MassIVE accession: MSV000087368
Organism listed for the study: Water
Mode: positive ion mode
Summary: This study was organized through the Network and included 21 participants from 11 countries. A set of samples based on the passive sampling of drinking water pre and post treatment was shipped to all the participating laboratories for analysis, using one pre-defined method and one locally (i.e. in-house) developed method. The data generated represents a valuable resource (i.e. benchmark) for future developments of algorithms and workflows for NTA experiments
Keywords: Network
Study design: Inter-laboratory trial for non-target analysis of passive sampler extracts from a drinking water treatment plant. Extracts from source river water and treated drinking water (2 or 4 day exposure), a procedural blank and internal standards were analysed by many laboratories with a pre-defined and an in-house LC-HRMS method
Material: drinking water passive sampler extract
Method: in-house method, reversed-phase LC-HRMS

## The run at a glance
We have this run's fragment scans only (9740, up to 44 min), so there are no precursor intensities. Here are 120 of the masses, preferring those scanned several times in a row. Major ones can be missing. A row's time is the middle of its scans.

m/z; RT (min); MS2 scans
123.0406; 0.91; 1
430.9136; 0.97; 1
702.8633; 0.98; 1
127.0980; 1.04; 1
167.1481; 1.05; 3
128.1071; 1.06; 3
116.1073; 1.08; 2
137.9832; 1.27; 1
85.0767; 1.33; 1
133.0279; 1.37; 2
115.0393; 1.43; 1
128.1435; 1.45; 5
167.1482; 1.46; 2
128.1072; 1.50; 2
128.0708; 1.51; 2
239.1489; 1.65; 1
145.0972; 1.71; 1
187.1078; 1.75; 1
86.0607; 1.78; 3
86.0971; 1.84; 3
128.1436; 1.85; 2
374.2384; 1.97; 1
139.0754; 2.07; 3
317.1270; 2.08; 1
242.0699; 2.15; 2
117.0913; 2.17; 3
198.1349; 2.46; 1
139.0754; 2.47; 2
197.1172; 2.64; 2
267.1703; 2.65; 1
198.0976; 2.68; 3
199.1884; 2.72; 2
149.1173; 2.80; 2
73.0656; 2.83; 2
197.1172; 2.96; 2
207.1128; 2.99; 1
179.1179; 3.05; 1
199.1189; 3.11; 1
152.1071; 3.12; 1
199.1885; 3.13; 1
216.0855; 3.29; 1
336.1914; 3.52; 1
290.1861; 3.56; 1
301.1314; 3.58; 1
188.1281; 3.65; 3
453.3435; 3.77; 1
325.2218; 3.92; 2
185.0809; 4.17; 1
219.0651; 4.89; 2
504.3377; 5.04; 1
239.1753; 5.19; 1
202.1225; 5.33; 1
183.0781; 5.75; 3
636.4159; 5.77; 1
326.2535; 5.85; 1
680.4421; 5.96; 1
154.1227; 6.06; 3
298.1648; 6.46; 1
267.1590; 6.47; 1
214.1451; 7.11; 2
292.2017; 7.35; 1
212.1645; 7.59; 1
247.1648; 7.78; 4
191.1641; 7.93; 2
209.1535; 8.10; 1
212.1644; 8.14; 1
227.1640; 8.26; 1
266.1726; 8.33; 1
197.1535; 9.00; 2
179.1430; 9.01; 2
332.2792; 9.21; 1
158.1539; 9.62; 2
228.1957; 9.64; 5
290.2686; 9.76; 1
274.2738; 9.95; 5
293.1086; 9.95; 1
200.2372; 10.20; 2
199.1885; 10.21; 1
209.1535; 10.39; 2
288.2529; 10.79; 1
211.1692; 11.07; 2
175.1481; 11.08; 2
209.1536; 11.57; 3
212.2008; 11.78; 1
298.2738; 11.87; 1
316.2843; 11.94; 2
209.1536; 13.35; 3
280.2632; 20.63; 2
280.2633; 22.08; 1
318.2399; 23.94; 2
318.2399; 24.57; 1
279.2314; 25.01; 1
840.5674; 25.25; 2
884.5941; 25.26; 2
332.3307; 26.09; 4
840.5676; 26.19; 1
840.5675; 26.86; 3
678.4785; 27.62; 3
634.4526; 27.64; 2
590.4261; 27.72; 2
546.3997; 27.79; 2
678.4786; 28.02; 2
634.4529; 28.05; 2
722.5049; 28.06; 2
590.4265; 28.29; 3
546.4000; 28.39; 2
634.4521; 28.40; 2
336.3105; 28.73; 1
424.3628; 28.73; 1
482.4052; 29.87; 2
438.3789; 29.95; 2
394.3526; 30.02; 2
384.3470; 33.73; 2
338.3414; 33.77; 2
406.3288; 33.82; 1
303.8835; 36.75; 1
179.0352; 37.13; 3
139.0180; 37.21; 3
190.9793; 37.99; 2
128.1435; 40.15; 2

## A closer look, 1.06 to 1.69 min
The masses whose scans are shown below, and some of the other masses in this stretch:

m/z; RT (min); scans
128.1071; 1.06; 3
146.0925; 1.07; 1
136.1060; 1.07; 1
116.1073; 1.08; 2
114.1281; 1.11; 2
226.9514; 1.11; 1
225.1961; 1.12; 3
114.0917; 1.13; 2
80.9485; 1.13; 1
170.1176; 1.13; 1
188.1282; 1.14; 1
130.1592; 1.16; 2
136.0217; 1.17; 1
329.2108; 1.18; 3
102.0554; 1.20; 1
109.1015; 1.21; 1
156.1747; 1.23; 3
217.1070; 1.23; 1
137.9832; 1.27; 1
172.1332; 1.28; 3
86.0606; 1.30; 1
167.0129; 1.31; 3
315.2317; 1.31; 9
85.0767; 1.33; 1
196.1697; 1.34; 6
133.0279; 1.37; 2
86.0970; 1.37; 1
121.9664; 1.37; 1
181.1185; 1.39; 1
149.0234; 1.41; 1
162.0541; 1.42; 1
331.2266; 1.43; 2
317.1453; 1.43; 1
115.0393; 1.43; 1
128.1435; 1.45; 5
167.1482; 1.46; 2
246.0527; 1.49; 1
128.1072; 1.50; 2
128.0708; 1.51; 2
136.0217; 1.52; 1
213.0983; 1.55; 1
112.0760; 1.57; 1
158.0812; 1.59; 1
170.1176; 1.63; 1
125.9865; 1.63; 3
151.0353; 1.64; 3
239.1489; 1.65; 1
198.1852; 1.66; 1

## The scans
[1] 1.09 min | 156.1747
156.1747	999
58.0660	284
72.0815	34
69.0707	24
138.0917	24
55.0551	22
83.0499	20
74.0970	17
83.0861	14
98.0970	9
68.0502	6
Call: The ion is C10H22N+. A better scan would help confirm this. (p = 0.97).
Assigned peaks: m/z 55.0551 C4H7+; m/z 58.0660 C3H8N+; m/z 69.0707 C5H9+; m/z 72.0815 C4H10N+; m/z 74.0970 C4H12N+; m/z 83.0861 C6H11+; m/z 156.1747 C10H22N+ precursor

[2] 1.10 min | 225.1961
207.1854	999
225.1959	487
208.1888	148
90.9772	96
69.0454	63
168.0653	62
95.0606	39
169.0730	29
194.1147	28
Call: C13H25N2O+; most likely C13H24N2O as [M+H]+. No structure assigned. (p = 0.94).
Assigned peaks: m/z 69.0454 C3H5N2+; m/z 207.1854 C13H23N2+; m/z 225.1959 C13H25N2O+ precursor
Possible structures for C13H24N2O [M+H]+ (probability): 1-(1H-imidazol-2-yl)decan-1-ol, CCCCCCCCCC(O)c1ncc[nH]1: 0.36; 1-(1H-imidazol-2-yl)decan-2-ol, CCCCCCCCC(O)Cc1ncc[nH]1: 0.12; CCCCCCCCCC(O)c1cnc[nH]1 (in silico): 0.04; something else: 0.48

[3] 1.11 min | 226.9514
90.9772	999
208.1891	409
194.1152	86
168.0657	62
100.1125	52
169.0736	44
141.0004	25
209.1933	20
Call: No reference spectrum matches. Formula: undetermined.

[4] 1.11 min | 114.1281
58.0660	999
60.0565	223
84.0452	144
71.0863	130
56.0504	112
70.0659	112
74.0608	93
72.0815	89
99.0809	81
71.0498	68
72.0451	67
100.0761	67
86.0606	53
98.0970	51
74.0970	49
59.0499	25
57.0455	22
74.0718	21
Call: C7H16N+; most likely C7H15N as [M+H]+. No structure assigned. A better scan would help confirm this. (p = 0.89).
Assigned peaks: m/z 56.0504 C3H6N+; m/z 58.0660 C3H8N+; m/z 70.0659 C4H8N+; m/z 71.0863 C5H11+; m/z 72.0815 C4H10N+; m/z 74.0970 C4H12N+; m/z 98.0970 C6H12N+
Possible structures for C7H15N [M+H]+ (probability): Azocane, C1CCCNCCC1: 0.15; hept-6-en-1-amine, C=CCCCCCN: 0.05; something else: 0.80

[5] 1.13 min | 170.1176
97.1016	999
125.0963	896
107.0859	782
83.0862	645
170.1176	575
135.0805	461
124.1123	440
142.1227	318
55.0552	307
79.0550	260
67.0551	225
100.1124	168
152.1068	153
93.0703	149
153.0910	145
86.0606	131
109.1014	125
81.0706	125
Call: The ion is C9H16NO2+. (p = 1.00).
Assigned peaks: m/z 55.0552 C4H7+; m/z 67.0551 C5H7+; m/z 79.0550 C6H7+; m/z 81.0706 C6H9+; m/z 83.0862 C6H11+; m/z 86.0606 C4H8NO+; m/z 93.0703 C7H9+; m/z 97.1016 C7H13+; m/z 100.1124 C6H14N+; m/z 107.0859 C8H11+; m/z 109.1014 C8H13+; m/z 124.1123 C8H14N+; m/z 125.0963 C8H13O+; m/z 135.0805 C9H11O+; m/z 142.1227 C8H16NO+; m/z 152.1068 C9H14NO+; m/z 153.0910 C9H13O2+; m/z 170.1176 C9H16NO2+ precursor

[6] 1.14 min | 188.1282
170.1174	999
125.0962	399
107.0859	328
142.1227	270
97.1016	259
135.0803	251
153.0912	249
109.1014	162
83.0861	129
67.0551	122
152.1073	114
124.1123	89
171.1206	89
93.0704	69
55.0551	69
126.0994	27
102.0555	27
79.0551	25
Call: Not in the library, but it fragments like Azelaic acid (O=C(O)CCCCCCCC(=O)O) offset by -0.9840 = +HN -O. That gives C9H17NO3 ([M+H]+). Treat the relationship as a lead only.
Assigned peaks: m/z 55.0551 C4H7+; m/z 67.0551 C5H7+; m/z 79.0551 C6H7+; m/z 83.0861 C6H11+; m/z 93.0704 C7H9+; m/z 97.1016 C7H13+; m/z 107.0859 C8H11+; m/z 109.1014 C8H13+; m/z 124.1123 C8H14N+; m/z 125.0962 C8H13O+; m/z 135.0803 C9H11O+; m/z 142.1227 C8H16NO+; m/z 152.1073 C9H14NO+; m/z 153.0912 C9H13O2+; m/z 170.1174 C9H16NO2+

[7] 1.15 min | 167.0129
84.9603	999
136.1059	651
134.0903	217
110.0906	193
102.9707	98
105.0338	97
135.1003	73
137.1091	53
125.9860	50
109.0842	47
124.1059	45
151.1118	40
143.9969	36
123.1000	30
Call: Likely inorganic or metal-containing ion. A better scan would help confirm this. (p = 0.78)

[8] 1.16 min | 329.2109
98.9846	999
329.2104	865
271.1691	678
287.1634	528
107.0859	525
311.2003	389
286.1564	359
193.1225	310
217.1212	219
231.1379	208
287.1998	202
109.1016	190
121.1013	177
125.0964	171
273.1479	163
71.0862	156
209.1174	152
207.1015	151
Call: C21H29O3+; most likely C21H28O3 as [M+H]+. No structure assigned. (p = 0.82). Class: Benzopyrans.
Assigned peaks: m/z 71.0862 C5H11+; m/z 107.0859 C8H11+; m/z 109.1016 C8H13+; m/z 121.1013 C9H13+; m/z 125.0964 C8H13O+; m/z 193.1225 C12H17O2+; m/z 207.1015 C12H15O3+; m/z 209.1174 C12H17O3+; m/z 231.1379 C15H19O2+; m/z 271.1691 C18H23O2+; m/z 273.1479 C17H21O3+; m/z 286.1564 C18H22O3+•; m/z 287.1634 C18H23O3+; m/z 287.1998 C19H27O2+; m/z 311.2003 C21H27O2+; m/z 329.2104 C21H29O3+ precursor
Possible structures for C21H28O3 [M+H]+ (probability): CCCCCc1cc(O)c2c(c1)OC(C)(C)C1=C2C(=O)C(C)CC1: 0.08; CCCCCc1cc(O)c2c(c1)OC(C)(C)C1=C2CC(C)CC1=O: 0.08; something else: 0.84

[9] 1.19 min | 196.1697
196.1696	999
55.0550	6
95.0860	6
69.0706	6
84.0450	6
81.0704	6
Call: C12H22NO+; most likely C12H21NO as [M+H]+. No structure assigned. (p = 0.73).
Assigned peaks: m/z 55.0550 C4H7+; m/z 69.0706 C5H9+; m/z 81.0704 C6H9+; m/z 84.0450 C4H6NO+; m/z 95.0860 C7H11+; m/z 196.1696 C12H22NO+ precursor
Possible structures for C12H21NO [M+H]+ (probability): 1-azacyclotridec-3-en-2-one, O=C1C=CCCCCCCCCCN1: 0.09; Cornifronin A, CCCCC(C)C=C(C)C=CC(N)=O: 0.06; (1,7,7-trimethyl-2-bicyclo[2.2.1]heptanyl) ethanimidate, CC(=N)OC1CC2CCC1(C)C2(C)C: 0.04; something else: 0.81

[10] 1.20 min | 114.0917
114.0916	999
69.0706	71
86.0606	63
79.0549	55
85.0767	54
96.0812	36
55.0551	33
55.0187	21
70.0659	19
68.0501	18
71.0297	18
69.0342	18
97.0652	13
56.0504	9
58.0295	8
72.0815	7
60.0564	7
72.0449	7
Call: Likely Caprolactam, OC1=NCCCCC1 (C6H11NO, [M+H]+). (p = 0.77).
Assigned peaks: m/z 55.0187 C3H3O+; m/z 55.0551 C4H7+; m/z 56.0504 C3H6N+; m/z 58.0295 C2H4NO+; m/z 68.0501 C4H6N+; m/z 69.0342 C4H5O+; m/z 69.0706 C5H9+; m/z 70.0659 C4H8N+; m/z 72.0449 C3H6NO+; m/z 72.0815 C4H10N+; m/z 79.0549 C6H7+; m/z 86.0606 C4H8NO+; m/z 96.0812 C6H10N+; m/z 97.0652 C6H9O+; m/z 114.0916 C6H12NO+ precursor
Possible structures for C6H11NO [M+H]+ (probability): Caprolactam, OC1=NCCCCC1: 0.77; something else: 0.23

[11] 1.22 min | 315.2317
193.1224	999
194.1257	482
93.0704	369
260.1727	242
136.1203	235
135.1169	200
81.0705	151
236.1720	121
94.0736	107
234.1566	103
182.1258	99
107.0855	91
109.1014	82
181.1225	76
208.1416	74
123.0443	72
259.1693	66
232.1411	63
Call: Best ion formula, uncertain: C21H31O2+. The call may need more than this one scan. (p = 0.58).
Assigned peaks: m/z 81.0705 C6H9+; m/z 93.0704 C7H9+; m/z 107.0855 C8H11+; m/z 109.1014 C8H13+; m/z 123.0443 C7H7O2+; m/z 135.1169 C10H15+; m/z 181.1225 C11H17O2+; m/z 193.1224 C12H17O2+; m/z 259.1693 C17H23O2+
Possible structures for C21H30O2 [M+H]+ (probability): delta9-Tetrahydrocannabinol, CCCCCc1cc(O)c2c(c1)OC(C)(C)C1CCC(C)=CC21: 0.09; Cannabidiol, C=C(C)C1CCC(C)=CC1c1c(O)cc(CCCCC)cc1O: 0.07; something else: 0.84

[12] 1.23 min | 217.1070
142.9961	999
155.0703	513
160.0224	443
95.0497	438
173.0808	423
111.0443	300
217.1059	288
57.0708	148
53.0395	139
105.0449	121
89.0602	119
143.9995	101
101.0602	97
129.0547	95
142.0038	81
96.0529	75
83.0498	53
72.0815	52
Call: Best ion formula, uncertain: C10H17O5+. (p = 0.52).
Assigned peaks: m/z 53.0395 C4H5+; m/z 57.0708 C4H9+; m/z 83.0498 C5H7O+; m/z 89.0602 C4H9O2+; m/z 95.0497 C6H7O+; m/z 101.0602 C5H9O2+; m/z 111.0443 C6H7O2+; m/z 129.0547 C6H9O3+; m/z 155.0703 C8H11O3+; m/z 173.0808 C8H13O4+; m/z 217.1059 C10H17O5+ precursor

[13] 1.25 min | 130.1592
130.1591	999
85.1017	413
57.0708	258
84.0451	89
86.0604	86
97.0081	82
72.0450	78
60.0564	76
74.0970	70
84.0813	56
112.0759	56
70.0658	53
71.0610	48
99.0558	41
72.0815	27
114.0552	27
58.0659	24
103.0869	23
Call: Best ion formula, uncertain: C8H20N+. (p = 0.87). Class: Organonitrogen compounds.
Assigned peaks: m/z 57.0708 C4H9+; m/z 58.0659 C3H8N+; m/z 72.0815 C4H10N+; m/z 74.0970 C4H12N+; m/z 85.1017 C6H13+; m/z 130.1591 C8H20N+ precursor

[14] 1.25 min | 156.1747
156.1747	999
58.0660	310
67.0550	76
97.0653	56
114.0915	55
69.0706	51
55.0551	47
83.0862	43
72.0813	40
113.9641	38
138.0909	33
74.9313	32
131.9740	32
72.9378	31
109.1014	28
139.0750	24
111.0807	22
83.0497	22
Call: The ion is C10H22N+. A better scan would help confirm this. (p = 0.97).
Assigned peaks: m/z 55.0551 C4H7+; m/z 58.0660 C3H8N+; m/z 67.0550 C5H7+; m/z 69.0706 C5H9+; m/z 72.0813 C4H10N+; m/z 83.0862 C6H11+; m/z 156.1747 C10H22N+ precursor

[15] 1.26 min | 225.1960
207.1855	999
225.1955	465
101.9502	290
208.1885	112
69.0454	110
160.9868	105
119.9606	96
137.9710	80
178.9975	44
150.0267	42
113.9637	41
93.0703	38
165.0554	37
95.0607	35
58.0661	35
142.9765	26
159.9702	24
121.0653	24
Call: C13H25N2O+; most likely C13H24N2O as [M+H]+. No structure assigned. (p = 0.80).
Assigned peaks: m/z 69.0454 C3H5N2+; m/z 207.1855 C13H23N2+; m/z 225.1955 C13H25N2O+ precursor

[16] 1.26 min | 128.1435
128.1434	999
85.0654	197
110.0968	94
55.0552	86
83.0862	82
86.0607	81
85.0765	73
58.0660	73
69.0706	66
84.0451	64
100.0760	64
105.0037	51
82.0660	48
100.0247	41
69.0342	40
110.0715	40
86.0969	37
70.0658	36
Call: C8H18N+; most likely C8H17N as [M+H]+. No structure assigned.

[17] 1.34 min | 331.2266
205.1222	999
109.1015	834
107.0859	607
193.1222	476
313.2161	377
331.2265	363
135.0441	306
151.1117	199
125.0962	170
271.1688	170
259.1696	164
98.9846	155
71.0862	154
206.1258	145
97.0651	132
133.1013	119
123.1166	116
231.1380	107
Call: The ion is C21H31O3+. (p = 1.00).
Assigned peaks: m/z 71.0862 C5H11+; m/z 97.0651 C6H9O+; m/z 107.0859 C8H11+; m/z 109.1015 C8H13+; m/z 123.1166 C9H15+; m/z 125.0962 C8H13O+; m/z 133.1013 C10H13+; m/z 135.0441 C8H7O2+; m/z 151.1117 C10H15O+; m/z 193.1222 C12H17O2+; m/z 205.1222 C13H17O2+; m/z 231.1380 C15H19O2+; m/z 259.1696 C17H23O2+; m/z 271.1688 C18H23O2+; m/z 313.2161 C21H29O2+; m/z 331.2265 C21H31O3+ precursor

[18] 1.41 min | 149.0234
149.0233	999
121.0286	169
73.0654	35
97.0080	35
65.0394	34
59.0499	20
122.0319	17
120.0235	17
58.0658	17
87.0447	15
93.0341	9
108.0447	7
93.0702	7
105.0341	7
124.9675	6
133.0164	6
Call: The ion is C8H5O3+. (p = 1.00).
Assigned peaks: m/z 65.0394 C5H5+; m/z 93.0341 C6H5O+; m/z 121.0286 C7H5O2+; m/z 149.0233 C8H5O3+ precursor

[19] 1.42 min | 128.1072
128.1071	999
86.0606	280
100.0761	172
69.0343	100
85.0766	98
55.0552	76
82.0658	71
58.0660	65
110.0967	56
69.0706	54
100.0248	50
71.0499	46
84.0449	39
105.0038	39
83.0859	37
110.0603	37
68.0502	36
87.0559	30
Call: The ion is C7H14NO+. (p = 0.99).
Assigned peaks: m/z 55.0552 C4H7+; m/z 58.0660 C3H8N+; m/z 68.0502 C4H6N+; m/z 69.0343 C4H5O+; m/z 69.0706 C5H9+; m/z 71.0499 C4H7O+; m/z 82.0658 C5H8N+; m/z 83.0859 C6H11+; m/z 84.0449 C4H6NO+; m/z 86.0606 C4H8NO+; m/z 100.0761 C5H10NO+; m/z 110.0967 C7H12N+; m/z 128.1071 C7H14NO+ precursor

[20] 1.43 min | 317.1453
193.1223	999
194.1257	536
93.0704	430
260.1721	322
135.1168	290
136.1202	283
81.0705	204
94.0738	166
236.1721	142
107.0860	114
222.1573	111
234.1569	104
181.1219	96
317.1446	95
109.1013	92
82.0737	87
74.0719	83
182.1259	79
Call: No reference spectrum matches. Formula: undetermined. By mass alone: 135.1168 C10H15+, 109.1013 C8H13+, 107.0860 C8H11+, 93.0704 C7H9+.

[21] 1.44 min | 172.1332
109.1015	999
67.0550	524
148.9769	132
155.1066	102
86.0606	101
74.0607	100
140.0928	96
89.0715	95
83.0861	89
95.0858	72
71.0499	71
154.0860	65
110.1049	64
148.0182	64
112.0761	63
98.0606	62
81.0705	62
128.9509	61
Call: The ion is C9H18NO2+. (p = 1.00).
Assigned peaks: m/z 67.0550 C5H7+; m/z 71.0499 C4H7O+; m/z 81.0705 C6H9+; m/z 83.0861 C6H11+; m/z 95.0858 C7H11+; m/z 109.1015 C8H13+; m/z 155.1066 C9H15O2+

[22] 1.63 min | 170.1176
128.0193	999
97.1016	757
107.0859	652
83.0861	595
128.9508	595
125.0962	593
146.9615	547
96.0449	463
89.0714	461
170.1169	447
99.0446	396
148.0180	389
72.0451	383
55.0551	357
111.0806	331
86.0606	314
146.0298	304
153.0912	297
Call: The ion is C9H16NO2+. (p = 0.99).
Assigned peaks: m/z 55.0551 C4H7+; m/z 72.0451 C3H6NO+; m/z 83.0861 C6H11+; m/z 86.0606 C4H8NO+; m/z 96.0449 C5H6NO+; m/z 97.1016 C7H13+; m/z 99.0446 C5H7O2+; m/z 107.0859 C8H11+; m/z 111.0806 C7H11O+; m/z 125.0962 C8H13O+; m/z 153.0912 C9H13O2+; m/z 170.1169 C9H16NO2+ precursor

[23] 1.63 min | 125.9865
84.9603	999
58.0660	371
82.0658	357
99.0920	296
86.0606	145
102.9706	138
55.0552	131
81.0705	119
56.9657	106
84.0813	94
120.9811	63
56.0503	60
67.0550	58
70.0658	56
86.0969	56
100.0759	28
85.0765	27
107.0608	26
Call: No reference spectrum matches. Formula: undetermined.

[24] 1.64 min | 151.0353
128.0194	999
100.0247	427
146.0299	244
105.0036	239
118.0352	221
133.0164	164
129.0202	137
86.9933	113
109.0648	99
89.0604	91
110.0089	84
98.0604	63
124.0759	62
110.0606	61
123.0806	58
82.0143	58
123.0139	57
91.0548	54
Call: Reads as magnesium adduct ion (MgC5H7N2O2+). (p = 0.79)

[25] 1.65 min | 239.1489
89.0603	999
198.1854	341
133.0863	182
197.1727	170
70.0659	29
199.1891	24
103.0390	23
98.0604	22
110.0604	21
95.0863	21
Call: [M+H]+ of C10H22O6; best candidate, uncertain: pentaethylene glycol, OCCOCCOCCOCCOCCO. (p = 0.57).
Assigned peaks: m/z 89.0603 C4H9O2+; m/z 133.0863 C6H13O3+
Possible structures for C10H22O6 [M+H]+ (probability): pentaethylene glycol, OCCOCCOCCOCCOCCO: 0.57; something else: 0.43

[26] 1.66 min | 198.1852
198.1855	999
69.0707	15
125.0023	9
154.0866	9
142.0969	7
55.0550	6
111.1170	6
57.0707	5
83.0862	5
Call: The ion is C12H24NO+. (p = 0.98).
Assigned peaks: m/z 55.0550 C4H7+; m/z 57.0707 C4H9+; m/z 69.0707 C5H9+; m/z 83.0862 C6H11+; m/z 111.1170 C8H15+; m/z 198.1855 C12H24NO+ precursor

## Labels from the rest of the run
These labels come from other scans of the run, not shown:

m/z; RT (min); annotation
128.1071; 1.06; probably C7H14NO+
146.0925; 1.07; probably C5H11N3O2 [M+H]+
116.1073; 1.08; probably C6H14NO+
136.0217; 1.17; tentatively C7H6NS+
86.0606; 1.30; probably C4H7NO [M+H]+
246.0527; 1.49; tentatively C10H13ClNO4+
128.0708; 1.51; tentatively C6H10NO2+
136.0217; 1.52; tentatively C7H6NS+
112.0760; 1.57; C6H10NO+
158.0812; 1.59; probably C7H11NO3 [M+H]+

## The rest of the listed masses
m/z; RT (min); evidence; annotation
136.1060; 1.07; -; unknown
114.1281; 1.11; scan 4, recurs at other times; probably C7H15N [M+H]+ (perhaps background, or a peak's tail)
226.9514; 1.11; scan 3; unknown
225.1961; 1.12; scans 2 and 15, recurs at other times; probably C13H24N2O [M+H]+ (perhaps background, or a peak's tail)
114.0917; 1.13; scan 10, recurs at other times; likely Caprolactam, C6H11NO [M+H]+, usually a lab contaminant (perhaps background, or a peak's tail)
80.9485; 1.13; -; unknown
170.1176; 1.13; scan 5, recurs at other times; C9H16NO2+ (perhaps background, or a peak's tail)
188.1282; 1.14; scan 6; probably C9H17NO3 [M+H]+
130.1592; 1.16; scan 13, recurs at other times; tentatively C8H20N+ (perhaps background, or a peak's tail)
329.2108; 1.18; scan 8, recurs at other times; probably C21H28O3 [M+H]+ (perhaps background, or a peak's tail)
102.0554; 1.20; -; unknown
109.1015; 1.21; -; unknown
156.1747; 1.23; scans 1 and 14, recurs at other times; probably C10H22N+ (perhaps background, or a peak's tail)
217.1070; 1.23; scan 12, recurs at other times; tentatively C10H17O5+ (perhaps background, or a peak's tail)
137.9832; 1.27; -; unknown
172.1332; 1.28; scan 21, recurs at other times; C9H18NO2+ (perhaps background, or a peak's tail)
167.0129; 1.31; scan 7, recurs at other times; probably an inorganic or metal-containing ion (perhaps background, or a peak's tail)
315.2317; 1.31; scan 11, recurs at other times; tentatively C21H31O2+ (perhaps background, or a peak's tail)
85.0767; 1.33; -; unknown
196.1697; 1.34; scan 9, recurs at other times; probably C12H21NO [M+H]+ (perhaps background, or a peak's tail)
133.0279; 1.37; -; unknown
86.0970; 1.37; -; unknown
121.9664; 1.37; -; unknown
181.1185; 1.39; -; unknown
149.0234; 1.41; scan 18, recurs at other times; C8H5O3+ (perhaps background, or a peak's tail)
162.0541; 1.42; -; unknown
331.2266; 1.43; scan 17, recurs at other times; C21H31O3+ (perhaps background, or a peak's tail)
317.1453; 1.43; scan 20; unknown
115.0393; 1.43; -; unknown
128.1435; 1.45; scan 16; probably C8H17N [M+H]+
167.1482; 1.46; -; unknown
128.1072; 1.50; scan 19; C7H14NO+
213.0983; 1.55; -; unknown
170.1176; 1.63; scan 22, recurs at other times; C9H16NO2+ (perhaps background, or a peak's tail)
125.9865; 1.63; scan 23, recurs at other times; unknown (perhaps background, or a peak's tail)
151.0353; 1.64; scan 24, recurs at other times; probably a magnesium adduct ion (perhaps background, or a peak's tail)
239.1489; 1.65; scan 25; tentatively pentaethylene glycol, C10H22O6 [M+H]+, usually a lab contaminant
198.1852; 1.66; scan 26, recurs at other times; C12H24NO+ (perhaps background, or a peak's tail)